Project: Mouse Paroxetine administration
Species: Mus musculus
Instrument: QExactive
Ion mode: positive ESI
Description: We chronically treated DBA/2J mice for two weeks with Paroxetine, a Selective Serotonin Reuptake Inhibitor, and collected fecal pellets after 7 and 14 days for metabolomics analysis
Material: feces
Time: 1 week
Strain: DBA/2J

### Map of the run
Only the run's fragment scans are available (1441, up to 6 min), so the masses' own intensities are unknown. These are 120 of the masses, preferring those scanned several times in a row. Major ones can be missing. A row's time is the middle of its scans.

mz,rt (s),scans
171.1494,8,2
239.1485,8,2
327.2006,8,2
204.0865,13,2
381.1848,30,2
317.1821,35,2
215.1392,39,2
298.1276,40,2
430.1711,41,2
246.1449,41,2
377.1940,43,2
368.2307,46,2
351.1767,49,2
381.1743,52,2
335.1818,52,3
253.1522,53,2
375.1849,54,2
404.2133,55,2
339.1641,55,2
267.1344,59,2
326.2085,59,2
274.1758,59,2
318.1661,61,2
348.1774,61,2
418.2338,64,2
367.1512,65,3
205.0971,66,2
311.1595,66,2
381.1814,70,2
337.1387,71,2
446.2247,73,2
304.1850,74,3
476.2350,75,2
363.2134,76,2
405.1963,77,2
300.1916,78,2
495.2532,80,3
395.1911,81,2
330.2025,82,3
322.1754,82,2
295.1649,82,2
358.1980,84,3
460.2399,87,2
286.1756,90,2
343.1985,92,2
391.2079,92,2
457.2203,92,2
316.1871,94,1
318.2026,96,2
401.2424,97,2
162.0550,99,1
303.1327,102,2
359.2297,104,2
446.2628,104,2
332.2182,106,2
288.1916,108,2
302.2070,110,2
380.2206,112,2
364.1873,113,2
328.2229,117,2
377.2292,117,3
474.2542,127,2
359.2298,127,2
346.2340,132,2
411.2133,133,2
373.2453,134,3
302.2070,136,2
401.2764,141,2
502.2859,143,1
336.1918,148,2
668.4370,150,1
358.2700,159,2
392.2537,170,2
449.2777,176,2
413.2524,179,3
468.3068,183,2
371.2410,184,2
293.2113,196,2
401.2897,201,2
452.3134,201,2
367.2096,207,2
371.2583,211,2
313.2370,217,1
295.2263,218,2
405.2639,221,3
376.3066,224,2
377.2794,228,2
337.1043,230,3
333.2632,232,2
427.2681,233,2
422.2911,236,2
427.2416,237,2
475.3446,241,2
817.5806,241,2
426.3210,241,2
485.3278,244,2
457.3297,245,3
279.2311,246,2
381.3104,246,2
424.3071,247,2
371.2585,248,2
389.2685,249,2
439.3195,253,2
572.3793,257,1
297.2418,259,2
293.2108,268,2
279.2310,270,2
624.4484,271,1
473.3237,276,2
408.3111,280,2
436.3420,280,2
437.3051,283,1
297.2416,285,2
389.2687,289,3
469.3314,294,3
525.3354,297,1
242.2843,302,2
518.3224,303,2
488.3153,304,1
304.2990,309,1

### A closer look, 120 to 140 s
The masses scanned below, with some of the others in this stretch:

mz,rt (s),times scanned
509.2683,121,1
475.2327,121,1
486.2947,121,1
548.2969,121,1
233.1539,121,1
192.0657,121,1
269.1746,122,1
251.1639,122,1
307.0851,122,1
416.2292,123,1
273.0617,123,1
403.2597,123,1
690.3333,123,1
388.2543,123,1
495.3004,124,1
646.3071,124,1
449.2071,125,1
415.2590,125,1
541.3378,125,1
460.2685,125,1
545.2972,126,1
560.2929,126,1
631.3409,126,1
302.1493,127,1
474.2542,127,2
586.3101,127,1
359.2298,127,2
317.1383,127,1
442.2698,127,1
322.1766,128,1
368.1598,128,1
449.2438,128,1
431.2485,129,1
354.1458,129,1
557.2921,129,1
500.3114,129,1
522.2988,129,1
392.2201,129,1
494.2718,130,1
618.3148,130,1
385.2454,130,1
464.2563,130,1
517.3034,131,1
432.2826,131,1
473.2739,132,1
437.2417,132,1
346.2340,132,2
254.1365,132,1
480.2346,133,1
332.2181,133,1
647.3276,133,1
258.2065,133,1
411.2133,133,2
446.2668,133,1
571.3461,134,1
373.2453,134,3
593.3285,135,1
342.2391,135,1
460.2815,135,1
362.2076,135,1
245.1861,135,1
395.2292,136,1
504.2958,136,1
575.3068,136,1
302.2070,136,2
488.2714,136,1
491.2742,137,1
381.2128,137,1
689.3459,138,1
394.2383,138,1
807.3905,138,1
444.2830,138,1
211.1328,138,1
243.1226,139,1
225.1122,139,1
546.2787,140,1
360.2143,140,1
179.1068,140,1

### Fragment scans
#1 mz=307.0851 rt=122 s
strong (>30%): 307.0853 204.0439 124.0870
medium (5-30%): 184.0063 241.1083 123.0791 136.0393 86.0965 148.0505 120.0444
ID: Likely Cc1cc(C)nc(NS(=O)(=O)c2ccc(NC=O)cc2)n1 (C13H14N4O3S, [M+H]+). Confidence 0.72. Class: Benzene and substituted derivatives.
Peak formulas, by exact mass: 120.0444 C7H6NO+ (*c1ccc(NC=O)cc1) | 123.0791 C6H9N3+• | 124.0870 C6H10N3+ (*Nc1nc(C)cc(C)n1) | 136.0393 C7H6NO2+ | 148.0505 C7H6N3O+ | 184.0063 C7H6NO3S+ (*S(=O)(=O)c1ccc(NC=O)cc1) | 204.0439 C6H10N3O3S+ | 241.1083 C13H13N4O+ loss of H2O2S | 307.0853 precursor
Possible structures for C13H14N4O3S [M+H]+ (probability): 72% Cc1cc(C)nc(NS(=O)(=O)c2ccc(NC=O)cc2)n1 | 28% none of these

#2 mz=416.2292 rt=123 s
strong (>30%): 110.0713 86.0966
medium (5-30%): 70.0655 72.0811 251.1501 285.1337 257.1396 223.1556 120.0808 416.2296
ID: Tentatively CC(C)CC(NC(=O)C(N)Cc1cnc[nH]1)C(=O)NC(Cc1ccccc1)C(=O)O or a related isomer (C21H29N5O4, [M+H]+). Confidence 0.52. Class: Polypeptides.
Peak formulas, by exact mass: 70.0655 C4H8N+ | 72.0811 C4H10N+ | 86.0966 C5H12N+ | 110.0713 C5H8N3+ | 223.1556 C11H19N4O+ | 251.1501 C12H19N4O2+ | 257.1396 C14H17N4O+ | 285.1337 C15H17N4O2+ | 416.2296 precursor

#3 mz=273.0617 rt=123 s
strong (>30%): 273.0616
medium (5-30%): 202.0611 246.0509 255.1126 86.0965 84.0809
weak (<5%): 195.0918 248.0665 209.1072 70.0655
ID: Tentative composition C12H9N4O4+. This scan alone may not settle the call.

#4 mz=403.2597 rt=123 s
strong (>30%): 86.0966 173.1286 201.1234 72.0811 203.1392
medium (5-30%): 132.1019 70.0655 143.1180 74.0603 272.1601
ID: Ranked ion formulas (unconfirmed): C23H35N2O4+ 0.73. If right, neutral C23H34N2O4, [M+H]+. Under C23H35N2O4+: peaks explained: 203.1392 C9H19N2O3+, 201.1234 C9H17N2O3+, 173.1286 C8H17N2O2+, 143.1180 C7H15N2O+, 132.1019 C6H14NO2+, 86.0966 C5H12N+, 74.0603 C3H8NO+, 72.0811 C4H10N+, 70.0655 C4H8N+. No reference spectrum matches.

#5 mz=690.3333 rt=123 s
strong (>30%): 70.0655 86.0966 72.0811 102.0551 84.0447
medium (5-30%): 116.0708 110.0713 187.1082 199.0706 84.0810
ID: Low-mass fragments fit 116.0708 C5H10NO2+, 110.0713 C5H8N3+, 102.0551 C4H8NO2+, 86.0966 C5H12N+, 84.0810 C5H10N+, 84.0447 C4H6NO+, 72.0811 C4H10N+, 70.0655 C4H8N+. Often a marker: 110.0713 (histidine immonium), 84.0810 (lysine or pipecolate immonium), 84.0447 (glutamate or glutamine fragment); isomers are possible. No confident formula. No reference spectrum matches.

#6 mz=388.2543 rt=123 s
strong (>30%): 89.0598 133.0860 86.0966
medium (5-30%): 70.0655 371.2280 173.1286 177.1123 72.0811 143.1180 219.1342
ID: The ion is C16H38NO9+. This scan alone may not settle the call. Confidence 0.94.
Peak formulas, by exact mass: 89.0598 C4H9O2+ | 133.0860 C6H13O3+ | 177.1123 C8H17O4+ | 371.2280 C16H35O9+ loss of NH3

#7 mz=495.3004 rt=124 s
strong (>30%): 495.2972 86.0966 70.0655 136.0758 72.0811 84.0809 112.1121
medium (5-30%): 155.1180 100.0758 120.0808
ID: Ranked ion formulas (unconfirmed): C33H39N2O2+ 0.58; C25H43N4O4S+ 0.39. If right, neutral C33H38N2O2, [M+H]+. Under C33H39N2O2+: fragment formulas: 155.1180 C8H15N2O+, 136.0758 C8H10NO+, 112.1121 C7H14N+, 100.0758 C5H10NO+, 86.0966 C5H12N+, 84.0809 C5H10N+, 72.0811 C4H10N+, 70.0655 C4H8N+. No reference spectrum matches.

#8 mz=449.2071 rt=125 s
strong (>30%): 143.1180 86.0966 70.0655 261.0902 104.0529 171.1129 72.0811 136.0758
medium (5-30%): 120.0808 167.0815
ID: Tentative composition C18H33N4O7S+. This scan alone may not settle the call. Confidence 0.76.
Peak formulas, by exact mass: 70.0655 C4H8N+ | 72.0811 C4H10N+ | 86.0966 C5H12N+ | 104.0529 C4H10NS+ | 136.0758 C8H10NO+ | 143.1180 C7H15N2O+ | 167.0815 C8H11N2O2+ | 171.1129 C8H15N2O2+ | 261.0902 C10H17N2O4S+

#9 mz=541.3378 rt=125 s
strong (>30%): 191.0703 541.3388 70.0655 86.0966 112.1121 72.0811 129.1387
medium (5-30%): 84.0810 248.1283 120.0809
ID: C30H45N4O5+; most likely C30H44N4O5 as [M+H]+. No structure assigned. Confidence 0.84.
Peak formulas, by exact mass: 70.0655 C4H8N+ | 72.0811 C4H10N+ | 84.0810 C5H10N+ | 86.0966 C5H12N+ | 112.1121 C7H14N+ | 129.1387 C7H17N2+ | 191.0703 C11H11O3+ | 248.1283 C14H18NO3+ | 541.3388 precursor
Possible structures for C30H44N4O5 [M+H]+ (probability): 6% COc1ccc(C=CC(=O)NCCCNCCCCNCCCNC(=O)CCc2ccc(O)cc2)cc1OC (in silico) | 4% COc1ccc(C=CC(=O)NCCCNCCCCN(CCCN)C(=O)CCc2ccc(O)cc2)cc1OC (in silico) | 90% none of these

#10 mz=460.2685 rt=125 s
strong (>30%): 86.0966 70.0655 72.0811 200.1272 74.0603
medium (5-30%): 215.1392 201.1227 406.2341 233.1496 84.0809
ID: Tentative composition C26H38NO6+. This spectrum alone may not be enough to confirm it. Confidence 0.51.
Peak formulas, by exact mass: 406.2341 C23H34O6+•

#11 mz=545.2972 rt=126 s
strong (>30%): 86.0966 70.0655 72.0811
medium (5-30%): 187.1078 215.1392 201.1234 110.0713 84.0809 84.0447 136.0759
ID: Low-mass fragments fit 136.0759 C8H10NO+, 110.0713 C5H8N3+, 86.0966 C5H12N+, 84.0809 C5H10N+, 84.0447 C4H6NO+, 72.0811 C4H10N+, 70.0655 C4H8N+. Often a marker: 136.0759 (tyrosine immonium), 110.0713 (histidine immonium), 86.0966 (leucine or isoleucine immonium); isomers are possible. Ranked ion formulas (unconfirmed): C28H41N4O7+ 0.10. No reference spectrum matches.

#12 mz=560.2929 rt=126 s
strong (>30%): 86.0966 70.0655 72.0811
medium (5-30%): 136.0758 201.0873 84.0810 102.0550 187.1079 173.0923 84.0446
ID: Tentative composition C24H42N5O10+. This spectrum alone may not be enough to confirm it. Confidence 0.54.
Peak formulas, by exact mass: 70.0655 C4H8N+ | 72.0811 C4H10N+ | 84.0446 C4H6NO+ | 84.0810 C5H10N+ | 86.0966 C5H12N+ | 102.0550 C4H8NO2+ | 136.0758 C8H10NO+ | 173.0923 C7H13N2O3+ | 187.1079 C8H15N2O3+ | 201.0873 C8H13N2O4+

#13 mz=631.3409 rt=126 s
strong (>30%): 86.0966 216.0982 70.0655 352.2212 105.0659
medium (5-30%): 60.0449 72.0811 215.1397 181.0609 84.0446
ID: Tentative composition C26H47N8O10+. Confidence 0.50.
Peak formulas, by exact mass: 60.0449 C2H6NO+ | 70.0655 C4H8N+ | 72.0811 C4H10N+ | 84.0446 C4H6NO+ | 86.0966 C5H12N+ | 105.0659 C3H9N2O2+ | 181.0609 C8H9N2O3+ | 215.1397 C10H19N2O3+ | 216.0982 C8H14N3O4+

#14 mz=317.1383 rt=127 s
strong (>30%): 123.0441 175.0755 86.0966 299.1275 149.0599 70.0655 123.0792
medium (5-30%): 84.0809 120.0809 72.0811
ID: Losses from the precursor: H2O to 299.1275. Low-mass fragments fit 123.0441 C7H7O2+, 86.0966 C5H12N+, 84.0809 C5H10N+, 72.0811 C4H10N+, 70.0655 C4H8N+. Often a marker: 86.0966 (leucine or isoleucine immonium), 84.0809 (lysine or pipecolate immonium), 70.0655 (proline immonium); isomers are possible. Ranked ion formulas (unconfirmed): C12H22N4O4P+ 0.40. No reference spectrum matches.

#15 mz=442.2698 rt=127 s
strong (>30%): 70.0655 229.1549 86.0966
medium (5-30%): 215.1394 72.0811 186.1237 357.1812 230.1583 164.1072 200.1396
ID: C25H36N3O4+; most likely C25H35N3O4 as [M+H]+. No structure assigned. Confidence 0.85. Class: Phenols. This scan alone may not settle the call.
Peak formulas, by exact mass: 70.0655 C4H8N+ | 72.0811 C4H10N+ | 86.0966 C5H12N+ | 164.1072 C10H14NO+ | 186.1237 C8H16N3O2+ | 200.1396 C9H18N3O2+ | 215.1394 C10H19N2O3+ | 229.1549 C11H21N2O3+ | 357.1812 C20H25N2O4+ loss of C5H11N
Possible structures for C25H35N3O4 [M+H]+ (probability): 13% NCCCCN(CCCNC(=O)CCc1ccc(O)cc1)C(=O)CCc1ccc(O)cc1 (in silico) | 3% O=C(CCc1ccc(O)cc1)NCCCCNCCCNC(=O)CCc1ccc(O)cc1 (in silico) | 84% none of these

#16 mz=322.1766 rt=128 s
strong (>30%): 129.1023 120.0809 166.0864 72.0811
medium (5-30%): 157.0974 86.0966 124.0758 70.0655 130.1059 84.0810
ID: Tentatively Val-Gly-Phe, CC(C)C(N)C(=O)NCC(=O)NC(Cc1ccccc1)C(=O)O or a related isomer (C16H23N3O4, [M+H]+). Confidence 0.67. Class: Polypeptides.
Peak formulas, by exact mass: 70.0655 C4H8N+ | 72.0811 C4H10N+ | 84.0810 C5H10N+ | 86.0966 C5H12N+ | 124.0758 C7H10NO+ | 129.1023 C6H13N2O+ | 157.0974 C7H13N2O2+ | 166.0864 C9H12NO2+

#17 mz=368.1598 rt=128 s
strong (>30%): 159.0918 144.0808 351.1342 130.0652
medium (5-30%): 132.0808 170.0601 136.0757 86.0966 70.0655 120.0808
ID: Likely Tryptophyltyrosine, NC(Cc1c[nH]c2ccccc12)C(=O)NC(Cc1ccc(O)cc1)C(=O)O or a close isomer (C20H21N3O4, [M+H]+). Confidence 0.72. Class: Carboxylic acids and derivatives.
Peak formulas, by exact mass: 70.0655 C4H8N+ | 86.0966 C5H12N+ | 130.0652 C9H8N+ | 132.0808 C9H10N+ | 136.0757 C8H10NO+ | 144.0808 C10H10N+ | 159.0918 C10H11N2+ | 170.0601 C11H8NO+ | 351.1342 C20H19N2O4+ loss of NH3

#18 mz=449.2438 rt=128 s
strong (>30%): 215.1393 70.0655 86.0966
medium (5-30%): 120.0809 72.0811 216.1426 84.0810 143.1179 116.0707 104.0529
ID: Ranked ion formulas (unconfirmed): C27H33N2O4+ 0.60. If right, neutral C27H32N2O4, [M+H]+. Under C27H33N2O4+: fragment formulas: 215.1393 C10H19N2O3+, 143.1179 C7H15N2O+, 116.0707 C5H10NO2+, 86.0966 C5H12N+, 84.0810 C5H10N+, 72.0811 C4H10N+, 70.0655 C4H8N+. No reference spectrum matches.

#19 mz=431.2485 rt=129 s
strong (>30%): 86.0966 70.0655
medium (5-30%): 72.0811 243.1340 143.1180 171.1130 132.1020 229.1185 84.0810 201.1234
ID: Tentatively CCC(C)C(N)C(=O)NC(C)C(=O)NC(C(=O)NC(CCC(=O)O)C(=O)O)C(C)C or a related isomer (C19H34N4O7, [M+H]+). Confidence 0.51.
Peak formulas, by exact mass: 70.0655 C4H8N+ | 72.0811 C4H10N+ | 84.0810 C5H10N+ | 86.0966 C5H12N+ | 132.1020 C6H14NO2+ | 143.1180 C7H15N2O+ | 171.1130 C8H15N2O2+ | 201.1234 C9H17N2O3+ | 229.1185 C10H17N2O4+ | 243.1340 C11H19N2O4+

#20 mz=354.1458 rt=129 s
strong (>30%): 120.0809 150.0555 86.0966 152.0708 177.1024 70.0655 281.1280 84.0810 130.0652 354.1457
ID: C19H20N3O4+; most likely C19H19N3O4 as [M+H]+. No structure assigned. This scan alone may not settle the call. Confidence 0.76.
Peak formulas, by exact mass: 70.0655 C4H8N+ | 84.0810 C5H10N+ | 86.0966 C5H12N+ | 130.0652 C9H8N+ | 150.0555 C8H8NO2+ | 152.0708 C8H10NO2+ | 177.1024 C10H13N2O+ | 281.1280 C17H17N2O2+ loss of C2H3NO2 | 354.1457 precursor
Possible structures for C19H19N3O4 [M+H]+ (probability): 33% Cc1ncc(CO)c(C2NC(C(=O)O)Cc3c2[nH]c2ccccc32)c1O | 7% Cc1ncc(CO)c(C=NC(Cc2c[nH]c3ccccc23)C(=O)O)c1O | 60% none of these

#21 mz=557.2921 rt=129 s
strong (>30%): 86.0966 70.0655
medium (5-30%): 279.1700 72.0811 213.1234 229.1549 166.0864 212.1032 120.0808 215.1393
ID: Tentative composition C24H41N6O9+. Confidence 0.76.
Peak formulas, by exact mass: 70.0655 C4H8N+ | 72.0811 C4H10N+ | 86.0966 C5H12N+ | 166.0864 C9H12NO2+ | 212.1032 C9H14N3O3+ | 213.1234 C10H17N2O3+ | 215.1393 C10H19N2O3+ | 229.1549 C11H21N2O3+ | 279.1700 C15H23N2O3+

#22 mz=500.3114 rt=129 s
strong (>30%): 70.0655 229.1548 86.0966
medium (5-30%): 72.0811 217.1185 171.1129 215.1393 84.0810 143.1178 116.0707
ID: Low-mass fragments fit 171.1129 C8H15N2O2+, 116.0707 C5H10NO2+, 86.0966 C5H12N+, 84.0810 C5H10N+, 72.0811 C4H10N+, 70.0655 C4H8N+. Often a marker: 86.0966 (leucine or isoleucine immonium), 70.0655 (proline immonium); isomers are possible. Ranked ion formulas (unconfirmed): C28H42N3O5+ 0.28. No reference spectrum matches.

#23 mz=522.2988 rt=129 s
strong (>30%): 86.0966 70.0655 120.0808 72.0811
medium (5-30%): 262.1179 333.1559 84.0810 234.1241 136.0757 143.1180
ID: Low-mass fragments fit 143.1180 C7H15N2O+, 136.0757 C8H10NO+, 86.0966 C5H12N+, 84.0810 C5H10N+, 72.0811 C4H10N+, 70.0655 C4H8N+. Often a marker: 136.0757 (tyrosine immonium), 86.0966 (leucine or isoleucine immonium), 84.0810 (lysine or pipecolate immonium); isomers are possible. Ranked ion formulas (unconfirmed): C27H44N3O5S+ 0.17. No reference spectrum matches.

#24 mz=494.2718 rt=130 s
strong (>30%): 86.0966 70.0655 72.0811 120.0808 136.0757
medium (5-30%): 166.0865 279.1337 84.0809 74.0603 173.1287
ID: Low-mass fragments fit 173.1287 C8H17N2O2+, 136.0757 C8H10NO+, 86.0966 C5H12N+, 84.0809 C5H10N+, 74.0603 C3H8NO+, 72.0811 C4H10N+, 70.0655 C4H8N+. Often a marker: 136.0757 (tyrosine immonium), 86.0966 (leucine or isoleucine immonium), 84.0809 (lysine or pipecolate immonium); isomers are possible. No confident formula. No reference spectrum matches.

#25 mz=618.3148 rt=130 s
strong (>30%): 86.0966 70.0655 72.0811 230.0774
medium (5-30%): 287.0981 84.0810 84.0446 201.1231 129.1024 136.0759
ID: Low-mass fragments fit 136.0759 C8H10NO+, 129.1024 C6H13N2O+, 86.0966 C5H12N+, 84.0810 C5H10N+, 84.0446 C4H6NO+, 72.0811 C4H10N+, 70.0655 C4H8N+. Often a marker: 86.0966 (leucine or isoleucine immonium), 84.0810 (lysine or pipecolate immonium), 84.0446 (glutamate or glutamine fragment); isomers are possible. No confident formula. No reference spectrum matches.

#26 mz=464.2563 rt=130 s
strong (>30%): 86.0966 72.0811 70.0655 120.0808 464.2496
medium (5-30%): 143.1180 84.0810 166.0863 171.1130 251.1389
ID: Low-mass fragments fit 171.1130 C8H15N2O2+, 143.1180 C7H15N2O+, 86.0966 C5H12N+, 84.0810 C5H10N+, 72.0811 C4H10N+, 70.0655 C4H8N+. Often a marker: 86.0966 (leucine or isoleucine immonium), 84.0810 (lysine or pipecolate immonium), 70.0655 (proline immonium); isomers are possible. No confident formula. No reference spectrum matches.

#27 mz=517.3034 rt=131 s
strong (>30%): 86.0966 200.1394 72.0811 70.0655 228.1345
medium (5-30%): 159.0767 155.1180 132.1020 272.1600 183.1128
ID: Low-mass fragments fit 159.0767 C6H11N2O3+, 155.1180 C8H15N2O+, 132.1020 C6H14NO2+, 86.0966 C5H12N+, 72.0811 C4H10N+, 70.0655 C4H8N+. Often a marker: 86.0966 (leucine or isoleucine immonium), 70.0655 (proline immonium); isomers are possible. Ranked ion formulas (unconfirmed): C27H41N4O6+ 0.11. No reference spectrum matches.

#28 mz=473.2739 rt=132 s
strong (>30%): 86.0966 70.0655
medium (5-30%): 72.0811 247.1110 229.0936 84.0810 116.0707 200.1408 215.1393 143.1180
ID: C20H37N6O7+; most likely C20H36N6O7 as [M+H]+. No structure assigned. Confidence 0.83.
Peak formulas, by exact mass: 70.0655 C4H8N+ | 72.0811 C4H10N+ | 84.0810 C5H10N+ | 86.0966 C5H12N+ | 116.0707 C5H10NO2+ | 143.1180 C7H15N2O+ | 215.1393 C10H19N2O3+ | 229.0936 C8H13N4O4+

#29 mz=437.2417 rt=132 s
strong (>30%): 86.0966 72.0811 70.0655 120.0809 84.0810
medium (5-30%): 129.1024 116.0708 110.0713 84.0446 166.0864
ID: Low-mass fragments fit 129.1024 C6H13N2O+, 116.0708 C5H10NO2+, 110.0713 C5H8N3+, 86.0966 C5H12N+, 84.0810 C5H10N+, 84.0446 C4H6NO+, 72.0811 C4H10N+, 70.0655 C4H8N+. Often a marker: 110.0713 (histidine immonium), 86.0966 (leucine or isoleucine immonium), 84.0810 (lysine or pipecolate immonium); isomers are possible. No confident formula. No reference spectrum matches.

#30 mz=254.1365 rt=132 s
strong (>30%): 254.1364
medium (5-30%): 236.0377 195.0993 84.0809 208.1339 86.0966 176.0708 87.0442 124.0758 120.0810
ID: C11H21NNaO4+; most likely C11H21NO4 as [M+Na]+. No structure assigned. Confidence 0.87. Class: Carboxylic acids and derivatives. This ion alone may not settle the call.
Peak formulas, by exact mass: 84.0809 C5H10N+ | 86.0966 C5H12N+ | 87.0442 C4H7O2+ | 124.0758 C7H10NO+ | 195.0993 C9H16NaO3+ loss of C2H5NO | 254.1364 precursor

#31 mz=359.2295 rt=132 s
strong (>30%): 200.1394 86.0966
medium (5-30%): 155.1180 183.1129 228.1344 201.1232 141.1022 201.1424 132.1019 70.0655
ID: Tentatively Asn-Leu-Ile, CCC(C)C(NC(=O)C(CC(C)C)NC(=O)C(N)CC(N)=O)C(=O)O or a related isomer (C16H30N4O5, [M+H]+). Confidence 0.52.
Peak formulas, by exact mass: 70.0655 C4H8N+ | 86.0966 C5H12N+ | 132.1019 C6H14NO2+ | 141.1022 C7H13N2O+ | 155.1180 C8H15N2O+ | 183.1129 C9H15N2O2+ | 200.1394 C9H18N3O2+ | 201.1232 C9H17N2O3+ | 228.1344 C10H18N3O3+

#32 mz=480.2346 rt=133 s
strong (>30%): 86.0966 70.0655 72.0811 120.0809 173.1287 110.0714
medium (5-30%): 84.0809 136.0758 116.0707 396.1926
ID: Low-mass fragments fit 173.1287 C8H17N2O2+, 136.0758 C8H10NO+, 116.0707 C5H10NO2+, 110.0714 C5H8N3+, 86.0966 C5H12N+, 84.0809 C5H10N+, 72.0811 C4H10N+, 70.0655 C4H8N+. Often a marker: 136.0758 (tyrosine immonium), 110.0714 (histidine immonium), 86.0966 (leucine or isoleucine immonium); isomers are possible. Ranked ion formulas (unconfirmed): C23H34N3O8+ 0.10. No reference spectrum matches.

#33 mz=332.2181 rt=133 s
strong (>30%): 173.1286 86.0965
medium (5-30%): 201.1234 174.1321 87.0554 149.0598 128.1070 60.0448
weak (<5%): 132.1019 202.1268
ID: C15H30N3O5+; most likely C15H29N3O5 as [M+H]+. No structure assigned. Confidence 0.99. Class: Carboxylic acids and derivatives.
Peak formulas, by exact mass: 60.0448 C2H6NO+ | 86.0965 C5H12N+ | 87.0554 C3H7N2O+ | 128.1070 C7H14NO+ | 132.1019 C6H14NO2+ | 149.0598 C9H9O2+ | 173.1286 C8H17N2O2+ | 201.1234 C9H17N2O3+
Possible structures for C15H29N3O5 [M+H]+ (probability): 16% Ser-Ile-Ile, CCC(C)C(NC(=O)C(NC(=O)C(N)CO)C(C)CC)C(=O)O | 10% Ser-Ile-Leu, CCC(C)C(NC(=O)C(N)CO)C(=O)NC(CC(C)C)C(=O)O | 4% Ser-Leu-Leu, CC(C)CC(NC(=O)C(CC(C)C)NC(=O)C(N)CO)C(=O)O | 4% Ser-Leu-Ile, CCC(C)C(NC(=O)C(CC(C)C)NC(=O)C(N)CO)C(=O)O | 66% none of these

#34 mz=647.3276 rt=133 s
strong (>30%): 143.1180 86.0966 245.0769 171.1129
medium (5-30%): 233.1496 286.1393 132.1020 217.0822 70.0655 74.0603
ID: C27H47N6O12+; most likely C27H46N6O12 as [M+H]+. No structure assigned. Confidence 0.86.
Peak formulas, by exact mass: 70.0655 C4H8N+ | 74.0603 C3H8NO+ | 86.0966 C5H12N+ | 132.1020 C6H14NO2+ | 143.1180 C7H15N2O+ | 171.1129 C8H15N2O2+ | 217.0822 C8H13N2O5+ | 233.1496 C10H21N2O4+ | 245.0769 C9H13N2O6+ | 286.1393 C12H20N3O5+

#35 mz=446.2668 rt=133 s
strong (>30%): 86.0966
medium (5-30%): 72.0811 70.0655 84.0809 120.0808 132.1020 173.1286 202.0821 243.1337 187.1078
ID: Low-mass fragments fit 173.1286 C8H17N2O2+, 132.1020 C6H14NO2+, 86.0966 C5H12N+, 84.0809 C5H10N+, 72.0811 C4H10N+, 70.0655 C4H8N+. Often a marker: 70.0655 (proline immonium); isomers are possible. No confident formula. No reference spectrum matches.

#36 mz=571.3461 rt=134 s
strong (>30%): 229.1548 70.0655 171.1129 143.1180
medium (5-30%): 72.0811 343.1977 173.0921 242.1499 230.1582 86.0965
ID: C26H47N6O8+; most likely C26H46N6O8 as [M+H]+. No structure assigned. Confidence 0.77.
Peak formulas, by exact mass: 70.0655 C4H8N+ | 72.0811 C4H10N+ | 86.0965 C5H12N+ | 143.1180 C7H15N2O+ | 171.1129 C8H15N2O2+ | 173.0921 C7H13N2O3+ | 229.1548 C11H21N2O3+ | 242.1499 C11H20N3O3+ | 343.1977 C15H27N4O5+

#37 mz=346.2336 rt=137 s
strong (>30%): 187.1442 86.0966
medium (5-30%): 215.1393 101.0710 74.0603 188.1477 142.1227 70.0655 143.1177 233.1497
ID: C16H32N3O5+; most likely C16H31N3O5 as [M+H]+. No structure assigned. Confidence 0.99.
Peak formulas, by exact mass: 70.0655 C4H8N+ | 74.0603 C3H8NO+ | 86.0966 C5H12N+ | 101.0710 C4H9N2O+ | 142.1227 C8H16NO+ | 143.1177 C7H15N2O+ | 187.1442 C9H19N2O2+ | 215.1393 C10H19N2O3+ | 233.1497 C10H21N2O4+
Possible structures for C16H31N3O5 [M+H]+ (probability): 13% Thr-Ile-Ile, CCC(C)C(NC(=O)C(NC(=O)C(N)C(C)O)C(C)CC)C(=O)O | 7% Thr-Ile-Leu, CCC(C)C(NC(=O)C(N)C(C)O)C(=O)NC(CC(C)C)C(=O)O | 5% Thr-Leu-Ile, CCC(C)C(NC(=O)C(CC(C)C)NC(=O)C(N)C(C)O)C(=O)O | 75% none of these

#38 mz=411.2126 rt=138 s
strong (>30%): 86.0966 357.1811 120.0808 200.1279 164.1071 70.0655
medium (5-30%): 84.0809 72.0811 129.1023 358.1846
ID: C20H31N2O7+; most likely C20H30N2O7 as [M+H]+. No structure assigned. This scan alone may not settle the call. Confidence 0.74.
Peak formulas, by exact mass: 70.0655 C4H8N+ | 72.0811 C4H10N+ | 84.0809 C5H10N+ | 86.0966 C5H12N+ | 129.1023 C6H13N2O+ | 164.1071 C10H14NO+ | 200.1279 C10H18NO3+ | 357.1811 C20H25N2O4+ loss of 3 H2O

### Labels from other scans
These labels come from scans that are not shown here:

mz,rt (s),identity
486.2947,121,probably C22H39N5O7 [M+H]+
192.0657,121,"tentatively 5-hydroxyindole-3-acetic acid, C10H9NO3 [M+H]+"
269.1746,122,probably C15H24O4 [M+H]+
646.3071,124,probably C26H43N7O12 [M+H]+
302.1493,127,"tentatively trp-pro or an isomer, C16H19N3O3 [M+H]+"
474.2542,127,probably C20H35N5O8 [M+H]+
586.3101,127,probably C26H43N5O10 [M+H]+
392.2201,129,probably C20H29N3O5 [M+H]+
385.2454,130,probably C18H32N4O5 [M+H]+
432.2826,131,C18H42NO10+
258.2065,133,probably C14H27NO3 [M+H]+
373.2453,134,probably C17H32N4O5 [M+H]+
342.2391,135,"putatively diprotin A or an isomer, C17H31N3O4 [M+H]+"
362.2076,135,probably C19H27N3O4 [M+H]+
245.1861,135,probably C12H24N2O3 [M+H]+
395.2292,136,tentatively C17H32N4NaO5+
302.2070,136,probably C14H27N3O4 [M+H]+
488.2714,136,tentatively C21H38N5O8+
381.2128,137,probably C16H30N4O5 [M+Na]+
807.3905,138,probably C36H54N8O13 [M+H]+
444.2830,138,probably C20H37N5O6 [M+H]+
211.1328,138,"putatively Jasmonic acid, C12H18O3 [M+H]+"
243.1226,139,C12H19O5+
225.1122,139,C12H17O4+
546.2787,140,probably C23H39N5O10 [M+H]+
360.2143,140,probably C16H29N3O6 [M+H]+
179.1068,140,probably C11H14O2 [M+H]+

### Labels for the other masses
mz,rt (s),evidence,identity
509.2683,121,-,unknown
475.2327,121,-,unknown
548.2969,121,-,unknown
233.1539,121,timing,probably [M+H-2H2O]+ of the molecule that gives 269.1746 (C15H24O4)
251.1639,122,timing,probably [M+H-H2O]+ of the molecule that gives 269.1746 (C15H24O4)
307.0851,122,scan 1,"likely Cc1cc(C)nc(NS(=O)(=O)c2ccc(NC=O)cc2)n1, C13H14N4O3S [M+H]+"
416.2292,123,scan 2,"tentatively CC(C)CC(NC(=O)C(N)Cc1cnc[nH]1)C(=O)NC(Cc1ccccc1)C(=O)O or an isomer, C21H29N5O4 [M+H]+"
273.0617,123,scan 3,tentatively C12H9N4O4+
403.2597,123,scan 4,unknown
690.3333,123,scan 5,unknown
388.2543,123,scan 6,probably C16H38NO9+
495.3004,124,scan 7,unknown
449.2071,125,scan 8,tentatively C18H33N4O7S+
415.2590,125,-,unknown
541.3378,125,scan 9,probably C30H44N4O5 [M+H]+
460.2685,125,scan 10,tentatively C26H38NO6+
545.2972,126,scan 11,unknown
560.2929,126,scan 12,tentatively C24H42N5O10+
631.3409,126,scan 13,tentatively C26H47N8O10+
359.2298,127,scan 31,"tentatively Asn-Leu-Ile or an isomer, C16H30N4O5 [M+H]+"
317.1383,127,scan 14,unknown
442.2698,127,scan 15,probably C25H35N3O4 [M+H]+
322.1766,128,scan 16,"tentatively Val-Gly-Phe or an isomer, C16H23N3O4 [M+H]+"
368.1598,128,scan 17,"likely Tryptophyltyrosine or an isomer, C20H21N3O4 [M+H]+"
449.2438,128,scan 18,unknown
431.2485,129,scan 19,"tentatively CCC(C)C(N)C(=O)NC(C)C(=O)NC(C(=O)NC(CCC(=O)O)C(=O)O)C(C)C or an isomer, C19H34N4O7 [M+H]+"
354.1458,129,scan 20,probably C19H19N3O4 [M+H]+
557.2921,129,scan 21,tentatively C24H41N6O9+
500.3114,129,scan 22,unknown
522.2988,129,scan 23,unknown
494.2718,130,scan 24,unknown
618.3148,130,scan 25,unknown
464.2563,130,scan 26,unknown
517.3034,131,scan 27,unknown
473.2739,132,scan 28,probably C20H36N6O7 [M+H]+
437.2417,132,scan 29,unknown
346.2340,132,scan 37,probably C16H31N3O5 [M+H]+
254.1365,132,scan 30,probably C11H21NO4 [M+Na]+
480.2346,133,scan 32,unknown
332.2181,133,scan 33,probably C15H29N3O5 [M+H]+
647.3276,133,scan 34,probably C27H46N6O12 [M+H]+
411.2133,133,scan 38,probably C20H30N2O7 [M+H]+
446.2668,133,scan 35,unknown
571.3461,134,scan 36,probably C26H46N6O8 [M+H]+
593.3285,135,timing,probably [M+Na]+ of the molecule that gives 571.3461 (C26H46N6O8)
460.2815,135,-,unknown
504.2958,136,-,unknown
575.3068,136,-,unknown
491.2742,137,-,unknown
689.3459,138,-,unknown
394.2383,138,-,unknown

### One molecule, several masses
- At 122 s, 3 masses probably come from one molecule, C15H24O4: 269.1746 [M+H]+, 251.1639 [M+H-H2O]+ and 233.1539 [M+H-2H2O]+.
- At 134 s, 2 masses probably come from one molecule, C26H46N6O8: 571.3461 [M+H]+ and 593.3285 [M+Na]+.